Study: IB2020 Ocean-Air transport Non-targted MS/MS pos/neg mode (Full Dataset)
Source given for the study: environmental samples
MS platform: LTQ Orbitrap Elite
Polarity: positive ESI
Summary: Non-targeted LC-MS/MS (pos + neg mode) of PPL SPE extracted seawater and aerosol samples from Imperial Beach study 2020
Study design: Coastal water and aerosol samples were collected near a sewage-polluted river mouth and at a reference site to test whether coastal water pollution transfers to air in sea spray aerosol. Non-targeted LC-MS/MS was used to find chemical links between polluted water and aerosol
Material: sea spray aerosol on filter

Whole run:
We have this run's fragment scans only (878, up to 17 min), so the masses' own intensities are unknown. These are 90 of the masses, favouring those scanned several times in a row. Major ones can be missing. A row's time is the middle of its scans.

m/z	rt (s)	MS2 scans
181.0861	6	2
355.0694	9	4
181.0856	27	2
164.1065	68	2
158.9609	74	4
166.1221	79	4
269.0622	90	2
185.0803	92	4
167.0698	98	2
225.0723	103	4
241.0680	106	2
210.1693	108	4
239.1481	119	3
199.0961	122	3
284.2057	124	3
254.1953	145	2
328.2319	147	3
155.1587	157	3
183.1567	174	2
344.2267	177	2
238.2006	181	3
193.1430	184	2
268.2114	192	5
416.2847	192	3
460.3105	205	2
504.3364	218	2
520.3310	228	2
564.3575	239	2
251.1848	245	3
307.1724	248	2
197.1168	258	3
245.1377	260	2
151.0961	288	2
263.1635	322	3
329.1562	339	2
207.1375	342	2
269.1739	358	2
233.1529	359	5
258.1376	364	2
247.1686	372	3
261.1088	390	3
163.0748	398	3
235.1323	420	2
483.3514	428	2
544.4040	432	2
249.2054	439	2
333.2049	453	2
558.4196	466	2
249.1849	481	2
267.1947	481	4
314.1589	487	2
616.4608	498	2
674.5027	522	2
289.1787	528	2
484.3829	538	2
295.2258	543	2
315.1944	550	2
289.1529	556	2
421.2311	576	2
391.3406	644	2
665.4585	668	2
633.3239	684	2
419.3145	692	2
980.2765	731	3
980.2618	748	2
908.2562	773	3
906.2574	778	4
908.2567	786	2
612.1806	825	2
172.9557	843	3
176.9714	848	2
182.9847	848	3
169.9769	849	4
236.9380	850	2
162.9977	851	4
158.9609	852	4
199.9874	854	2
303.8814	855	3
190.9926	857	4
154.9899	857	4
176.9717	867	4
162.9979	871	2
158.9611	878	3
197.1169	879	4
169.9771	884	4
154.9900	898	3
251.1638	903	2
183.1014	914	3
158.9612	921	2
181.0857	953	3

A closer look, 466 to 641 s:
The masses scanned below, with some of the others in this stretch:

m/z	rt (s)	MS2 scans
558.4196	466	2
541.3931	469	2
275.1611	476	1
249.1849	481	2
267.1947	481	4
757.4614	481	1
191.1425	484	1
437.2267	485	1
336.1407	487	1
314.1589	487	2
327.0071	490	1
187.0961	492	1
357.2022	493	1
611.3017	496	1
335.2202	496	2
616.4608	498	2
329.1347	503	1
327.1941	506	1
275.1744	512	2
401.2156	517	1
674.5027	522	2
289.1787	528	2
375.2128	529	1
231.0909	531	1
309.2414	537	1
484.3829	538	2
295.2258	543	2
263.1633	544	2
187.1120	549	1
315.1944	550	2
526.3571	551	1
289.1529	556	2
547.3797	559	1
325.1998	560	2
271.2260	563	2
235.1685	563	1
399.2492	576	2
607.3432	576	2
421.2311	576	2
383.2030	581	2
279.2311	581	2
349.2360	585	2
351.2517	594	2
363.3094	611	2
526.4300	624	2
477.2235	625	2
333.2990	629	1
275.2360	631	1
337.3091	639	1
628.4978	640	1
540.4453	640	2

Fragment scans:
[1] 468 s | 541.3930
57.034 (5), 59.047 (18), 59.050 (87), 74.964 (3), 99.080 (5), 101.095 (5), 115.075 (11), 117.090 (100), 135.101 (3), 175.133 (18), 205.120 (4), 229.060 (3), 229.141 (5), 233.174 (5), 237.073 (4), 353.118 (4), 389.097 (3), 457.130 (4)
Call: [M+H]+ of C27H56O10, probably PPG (9), CC(O)COC(C)COC(C)COC(C)COC(C)COC(C)COC(C)COC(C)COC(C)CO. (p = 0.77).
Candidates for C27H56O10 [M+H]+, with the chance of each:
- PPG (9), CC(O)COC(C)COC(C)COC(C)COC(C)COC(C)COC(C)COC(C)COC(C)CO 77%
- not listed 23%
Assigned peaks:
- m/z 233.174 C12H25O4+
- m/z 175.133 C9H19O3+
- m/z 117.090 C6H13O2+
- m/z 115.075 C6H11O2+
- m/z 101.095 C6H13O+
- m/z 99.080 C6H11O+
- m/z 59.050 C3H7O+
- m/z 57.034 C3H5O+

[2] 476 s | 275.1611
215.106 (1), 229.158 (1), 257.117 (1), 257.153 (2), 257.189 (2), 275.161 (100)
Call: Composition C15H24NaO3+; not identified further. Another ion of the same compound would help confirm this.

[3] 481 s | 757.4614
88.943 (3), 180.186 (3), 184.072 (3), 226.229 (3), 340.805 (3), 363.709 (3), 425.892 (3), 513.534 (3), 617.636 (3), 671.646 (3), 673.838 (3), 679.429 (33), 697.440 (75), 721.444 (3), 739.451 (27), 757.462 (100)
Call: C42H65N2O10+; most likely C42H64N2O10 as [M+H]+. No structure assigned. (p = 0.71).
Candidates for C42H64N2O10 [M+H]+, with the chance of each:
- CNCCNCC1(O)C2OC(=O)C=C2C2C(CC3(O)C2(C)CCC2C3(O)CC3CC(C(C)C4CCCC4)CCC4C(O)CCC2(C=O)C34OC(C)=O)C1O (in silico) 5%
- CNCCNCC1(O)C2OC(=O)C=C2C2C(CC3(OC(C)=O)C2(C)CCC2C3(O)CC3CC(C(C)C4CCCC4)CCC4C(O)CCC2(C=O)C34O)C1O (in silico) 3%
- CNCCNCC1(O)C2OC(=O)C=C2C2C(CC3(O)C2(C)CCC2C3(O)CC3CC(C(C)C4CCCC4)CCC4C(OC(C)=O)CCC2(C=O)C34O)C1O (in silico) 3%
- not listed 89%
Assigned peaks:
- m/z 757.462 precursor
- m/z 739.451 C42H63N2O9+ loss of H2O
- m/z 697.440 C40H61N2O8+ loss of C2H4O2
- m/z 679.429 C40H59N2O7+ loss of C2H6O3

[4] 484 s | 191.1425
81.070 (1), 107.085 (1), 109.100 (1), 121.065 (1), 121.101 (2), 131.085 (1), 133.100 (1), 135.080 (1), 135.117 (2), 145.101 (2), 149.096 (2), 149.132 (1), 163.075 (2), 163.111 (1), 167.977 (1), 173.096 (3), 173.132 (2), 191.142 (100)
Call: Composition C13H19O+; not identified further. (p = 1.00).
Assigned peaks:
- m/z 191.142 precursor
- m/z 173.132 C13H17+ loss of H2O
- m/z 163.111 C11H15O+ loss of C2H4
- m/z 149.132 C11H17+ loss of C2H2O
- m/z 149.096 C10H13O+ loss of C3H6
- m/z 145.101 C11H13+ loss of C2H6O
- m/z 135.117 C10H15+ loss of C3H4O
- m/z 135.080 C9H11O+ loss of C4H8
- m/z 133.100 C10H13+ loss of C3H6O
- m/z 131.085 C10H11+ loss of C3H8O
- m/z 121.101 C9H13+ loss of C4H6O
- m/z 121.065 C8H9O+ loss of C5H10
- m/z 109.100 C8H13+ loss of C5H6O
- m/z 107.085 C8H11+ loss of C5H8O
- m/z 81.070 C6H9+

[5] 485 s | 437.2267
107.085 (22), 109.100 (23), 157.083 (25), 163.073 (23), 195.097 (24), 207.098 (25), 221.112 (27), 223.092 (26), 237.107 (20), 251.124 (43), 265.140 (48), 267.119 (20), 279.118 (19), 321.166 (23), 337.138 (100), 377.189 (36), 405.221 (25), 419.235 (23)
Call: Best ion formula, uncertain: C18H39NaO8P+. This scan alone may not settle the call.

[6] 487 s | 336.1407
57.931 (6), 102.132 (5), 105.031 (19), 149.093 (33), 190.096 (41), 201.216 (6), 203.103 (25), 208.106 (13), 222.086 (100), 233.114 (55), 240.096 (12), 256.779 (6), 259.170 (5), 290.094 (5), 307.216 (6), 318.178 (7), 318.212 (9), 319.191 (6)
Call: Tentative formulas, best first: C15H23NNaO6+ 0.11.

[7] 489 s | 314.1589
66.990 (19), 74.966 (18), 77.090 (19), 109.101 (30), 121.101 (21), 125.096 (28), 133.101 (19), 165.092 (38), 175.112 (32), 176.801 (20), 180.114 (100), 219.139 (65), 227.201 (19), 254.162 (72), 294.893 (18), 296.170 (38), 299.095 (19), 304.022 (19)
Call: Best ion formula, uncertain: C15H24NO6+.

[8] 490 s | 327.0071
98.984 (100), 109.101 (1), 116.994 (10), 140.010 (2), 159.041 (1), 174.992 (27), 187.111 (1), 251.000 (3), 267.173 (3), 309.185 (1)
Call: Best ion formula, uncertain: C9H19Cl3O4P+. (p = 0.88)

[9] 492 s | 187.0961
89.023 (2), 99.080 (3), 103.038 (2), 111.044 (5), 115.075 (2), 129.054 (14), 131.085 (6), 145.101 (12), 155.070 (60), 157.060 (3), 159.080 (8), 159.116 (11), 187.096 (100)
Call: Composition C9H15O4+; not identified further. (p = 0.99).
Assigned peaks:
- m/z 187.096 precursor
- m/z 155.070 C8H11O3+ loss of CH4O
- m/z 129.054 C6H9O3+ loss of C3H6O
- m/z 111.044 C6H7O2+ loss of C3H8O2
- m/z 103.038 C4H7O3+ loss of C5H8O
- m/z 99.080 C6H11O+ loss of C3H4O3

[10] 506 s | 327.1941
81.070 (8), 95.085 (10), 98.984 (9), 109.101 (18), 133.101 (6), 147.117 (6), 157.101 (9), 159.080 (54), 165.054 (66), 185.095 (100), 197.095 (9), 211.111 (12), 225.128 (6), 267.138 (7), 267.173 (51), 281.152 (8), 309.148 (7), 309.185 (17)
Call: Composition C21H27O3+; not identified further. (p = 1.00).
Assigned peaks:
- m/z 281.152 C19H21O2+ loss of C2H6O
- m/z 267.173 C19H23O+ loss of C2H4O2
- m/z 211.111 C15H15O+
- m/z 197.095 C14H13O+
- m/z 185.095 C13H13O+
- m/z 165.054 C9H9O3+
- m/z 159.080 C11H11O+
- m/z 157.101 C12H13+
- m/z 147.117 C11H15+
- m/z 133.101 C10H13+
- m/z 109.101 C8H13+
- m/z 95.085 C7H11+
- m/z 81.070 C6H9+

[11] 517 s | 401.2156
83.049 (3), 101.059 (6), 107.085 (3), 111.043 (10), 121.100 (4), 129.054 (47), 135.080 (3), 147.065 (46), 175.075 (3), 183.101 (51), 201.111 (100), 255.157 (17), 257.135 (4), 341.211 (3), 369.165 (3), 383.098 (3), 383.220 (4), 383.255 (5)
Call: The ion at 201.111 would be the monomer if this is a proton-bound dimer. Mass differences fit C6H10O4 to 255.157. Tentative formulas, best first: C20H33O8+ 0.66. Top candidate: [M+H]+ of C20H32O8. Under C20H33O8+: assigned ions: 201.111 C10H17O4+, 183.101 C10H15O3+, 147.065 C6H11O4+, 129.054 C6H9O3+, 111.043 C6H7O2+, 101.059 C5H9O2+.

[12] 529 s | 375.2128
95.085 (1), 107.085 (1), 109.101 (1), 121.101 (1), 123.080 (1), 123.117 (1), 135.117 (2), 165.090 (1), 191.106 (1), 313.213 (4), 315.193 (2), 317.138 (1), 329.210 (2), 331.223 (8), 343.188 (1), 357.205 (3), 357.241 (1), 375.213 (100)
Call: C20H32NaO5+; most likely C20H32O5 as [M+Na]+. No structure assigned. (p = 0.98).
Assigned peaks:
- m/z 375.213 precursor
- m/z 331.223 C19H32NaO3+ loss of CO2
- m/z 315.193 C18H28NaO3+ loss of C2H4O2
- m/z 313.213 C19H30NaO2+ loss of CH2O3
- m/z 191.106 C12H15O2+
- m/z 165.090 C10H13O2+
- m/z 135.117 C10H15+
- m/z 123.117 C9H15+
- m/z 123.080 C8H11O+
- m/z 121.101 C9H13+
- m/z 109.101 C8H13+
- m/z 107.085 C8H11+
- m/z 95.085 C7H11+

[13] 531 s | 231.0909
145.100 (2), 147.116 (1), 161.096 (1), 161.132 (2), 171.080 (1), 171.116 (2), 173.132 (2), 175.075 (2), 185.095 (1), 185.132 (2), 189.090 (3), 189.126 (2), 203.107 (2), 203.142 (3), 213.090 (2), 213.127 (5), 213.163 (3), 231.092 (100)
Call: Not annotated.

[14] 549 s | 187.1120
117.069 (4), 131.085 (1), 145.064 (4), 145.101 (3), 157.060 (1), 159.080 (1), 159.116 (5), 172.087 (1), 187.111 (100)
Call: Composition C13H15O+; not identified further. (p = 0.99).
Assigned peaks:
- m/z 187.111 precursor
- m/z 172.087 C12H12O+•
- m/z 159.116 C12H15+ loss of CO
- m/z 159.080 C11H11O+ loss of C2H4
- m/z 145.101 C11H13+ loss of C2H2O
- m/z 145.064 C10H9O+ loss of C3H6
- m/z 131.085 C10H11+ loss of C3H4O
- m/z 117.069 C9H9+ loss of C4H6O

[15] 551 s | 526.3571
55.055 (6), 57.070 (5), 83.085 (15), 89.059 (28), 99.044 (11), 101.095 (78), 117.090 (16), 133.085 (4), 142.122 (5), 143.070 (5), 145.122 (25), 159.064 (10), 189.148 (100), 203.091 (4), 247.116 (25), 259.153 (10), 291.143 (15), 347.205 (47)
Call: C25H52NO10+; most likely C25H48O10 as [M+NH4]+. No structure assigned. (p = 0.95).
Candidates for C25H48O10 [M+NH4]+, with the chance of each:
- bis[2-[2-(2-butoxyethoxy)ethoxy]ethyl] pentanedioate, CCCCOCCOCCOCCOC(=O)CCCC(=O)OCCOCCOCCOCCCC 34%
- CCCCOCCOCCOCCOC(=O)CCC(CCOCCOCCOCCCC)C(=O)O 3%
- not listed 63%
Assigned peaks:
- m/z 259.153 C13H23O5+
- m/z 247.116 C11H19O6+
- m/z 203.091 C9H15O5+
- m/z 189.148 C10H21O3+
- m/z 159.064 C7H11O4+
- m/z 145.122 C8H17O2+
- m/z 143.070 C7H11O3+
- m/z 117.090 C6H13O2+
- m/z 101.095 C6H13O+
- m/z 99.044 C5H7O2+
- m/z 89.059 C4H9O2+
- m/z 83.085 C6H11+
- m/z 57.070 C4H9+
- m/z 55.055 C4H7+

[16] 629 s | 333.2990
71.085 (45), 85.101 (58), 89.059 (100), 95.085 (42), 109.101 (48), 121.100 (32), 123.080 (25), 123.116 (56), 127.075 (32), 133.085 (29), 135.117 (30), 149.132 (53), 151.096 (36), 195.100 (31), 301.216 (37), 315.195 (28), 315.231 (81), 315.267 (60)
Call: C19H41O4+; most likely C19H40O4 as [M+H]+. No structure assigned. (p = 0.93).
Candidates for C19H40O4 [M+H]+, with the chance of each:
- 2-[2-(2-tridecoxyethoxy)ethoxy]ethanol, CCCCCCCCCCCCCOCCOCCOCCO 26%
- not listed 74%
Assigned peaks:
- m/z 151.096 C6H15O4+
- m/z 149.132 C11H17+
- m/z 135.117 C10H15+
- m/z 127.075 C7H11O2+
- m/z 123.116 C9H15+
- m/z 123.080 C8H11O+
- m/z 121.100 C9H13+
- m/z 109.101 C8H13+
- m/z 95.085 C7H11+
- m/z 85.101 C6H13+
- m/z 71.085 C5H11+

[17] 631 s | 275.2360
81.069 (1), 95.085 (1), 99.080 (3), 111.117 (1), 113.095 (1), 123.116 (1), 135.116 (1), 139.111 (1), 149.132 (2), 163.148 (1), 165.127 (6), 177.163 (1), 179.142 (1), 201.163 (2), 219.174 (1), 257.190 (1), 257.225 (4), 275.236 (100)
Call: Composition C19H31O+; not identified further. (p = 1.00).
Assigned peaks:
- m/z 275.236 precursor
- m/z 257.225 C19H29+ loss of H2O
- m/z 201.163 C15H21+ loss of C4H10O
- m/z 179.142 C12H19O+ loss of C7H12
- m/z 177.163 C13H21+ loss of C6H10O
- m/z 165.127 C11H17O+
- m/z 163.148 C12H19+
- m/z 149.132 C11H17+
- m/z 139.111 C9H15O+
- m/z 135.116 C10H15+
- m/z 123.116 C9H15+
- m/z 113.095 C7H13O+
- m/z 111.117 C8H15+
- m/z 99.080 C6H11O+
- m/z 95.085 C7H11+
- m/z 81.069 C6H9+

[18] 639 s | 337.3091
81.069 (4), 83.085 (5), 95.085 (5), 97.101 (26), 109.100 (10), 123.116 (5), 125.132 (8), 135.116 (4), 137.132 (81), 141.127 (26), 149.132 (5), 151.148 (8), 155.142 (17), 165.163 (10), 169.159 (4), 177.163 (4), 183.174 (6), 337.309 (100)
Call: Composition C22H41O2+; not identified further. (p = 0.95).
Assigned peaks:
- m/z 337.309 precursor
- m/z 183.174 C12H23O+
- m/z 177.163 C13H21+
- m/z 169.159 C11H21O+
- m/z 165.163 C12H21+
- m/z 155.142 C10H19O+
- m/z 151.148 C11H19+
- m/z 149.132 C11H17+
- m/z 141.127 C9H17O+
- m/z 137.132 C10H17+
- m/z 135.116 C10H15+
- m/z 125.132 C9H17+
- m/z 123.116 C9H15+
- m/z 109.100 C8H13+
- m/z 97.101 C7H13+
- m/z 95.085 C7H11+
- m/z 83.085 C6H11+
- m/z 81.069 C6H9+

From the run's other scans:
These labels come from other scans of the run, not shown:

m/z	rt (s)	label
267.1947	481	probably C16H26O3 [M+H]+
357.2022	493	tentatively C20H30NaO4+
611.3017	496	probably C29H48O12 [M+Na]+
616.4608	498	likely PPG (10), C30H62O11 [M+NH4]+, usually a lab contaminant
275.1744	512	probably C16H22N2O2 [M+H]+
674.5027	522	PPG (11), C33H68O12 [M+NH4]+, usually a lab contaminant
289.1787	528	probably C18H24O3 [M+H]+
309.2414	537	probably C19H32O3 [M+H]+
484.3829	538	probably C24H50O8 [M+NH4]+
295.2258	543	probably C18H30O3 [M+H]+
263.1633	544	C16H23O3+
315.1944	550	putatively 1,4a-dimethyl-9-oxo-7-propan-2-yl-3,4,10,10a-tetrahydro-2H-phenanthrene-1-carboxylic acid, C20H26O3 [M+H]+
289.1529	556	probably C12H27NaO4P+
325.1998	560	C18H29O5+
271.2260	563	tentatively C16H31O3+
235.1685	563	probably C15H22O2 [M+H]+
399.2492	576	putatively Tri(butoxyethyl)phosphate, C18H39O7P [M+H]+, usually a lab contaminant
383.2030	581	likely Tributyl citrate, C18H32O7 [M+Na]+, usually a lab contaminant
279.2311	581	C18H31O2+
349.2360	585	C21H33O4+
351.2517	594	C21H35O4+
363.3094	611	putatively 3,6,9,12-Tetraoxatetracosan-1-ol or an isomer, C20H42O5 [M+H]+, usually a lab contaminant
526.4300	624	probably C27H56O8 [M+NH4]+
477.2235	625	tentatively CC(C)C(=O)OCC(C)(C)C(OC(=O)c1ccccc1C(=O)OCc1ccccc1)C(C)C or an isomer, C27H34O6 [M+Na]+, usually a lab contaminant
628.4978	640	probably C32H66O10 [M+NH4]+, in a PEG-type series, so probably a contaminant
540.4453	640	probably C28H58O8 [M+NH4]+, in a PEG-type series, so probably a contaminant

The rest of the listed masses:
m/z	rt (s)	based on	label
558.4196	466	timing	probably [M+NH4]+ of the molecule that gives 541.3931 (likely PPG (9)), usually a lab contaminant
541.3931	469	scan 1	likely PPG (9), C27H56O10 [M+H]+, usually a lab contaminant
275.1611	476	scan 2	probably C15H24NaO3+
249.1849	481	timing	probably [M+H-H2O]+ of the molecule that gives 267.1947 (C16H26O3)
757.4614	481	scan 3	probably C42H64N2O10 [M+H]+
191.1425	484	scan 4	C13H19O+
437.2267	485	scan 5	tentatively C18H39NaO8P+
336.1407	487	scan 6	unassigned
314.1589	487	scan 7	tentatively C15H24NO6+
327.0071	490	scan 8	tentatively C9H19Cl3O4P+
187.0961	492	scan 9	C9H15O4+
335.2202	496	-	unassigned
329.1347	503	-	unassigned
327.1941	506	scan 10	C21H27O3+
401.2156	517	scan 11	unassigned
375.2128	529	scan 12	probably C20H32O5 [M+Na]+
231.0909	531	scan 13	unassigned
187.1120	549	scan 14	C13H15O+
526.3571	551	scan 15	probably C25H48O10 [M+NH4]+
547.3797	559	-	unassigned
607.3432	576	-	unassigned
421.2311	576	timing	probably [M+Na]+ of the molecule that gives 399.2492 (putatively Tri(butoxyethyl)phosphate), usually a lab contaminant
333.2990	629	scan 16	probably C19H40O4 [M+H]+
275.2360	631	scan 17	C19H31O+
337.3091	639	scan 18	C22H41O2+

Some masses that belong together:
- At 469 s, 2 masses probably come from one molecule, likely PPG (9) (C27H56O10), usually a lab contaminant: 541.3931 [M+H]+ and 558.4196 [M+NH4]+.
- At 481 s, 2 masses probably come from one molecule, C16H26O3: 267.1947 [M+H]+ and 249.1849 [M+H-H2O]+.
- At 576 s, 2 masses probably come from one molecule, putatively Tri(butoxyethyl)phosphate (C18H39O7P), usually a lab contaminant: 399.2492 [M+H]+ and 421.2311 [M+Na]+.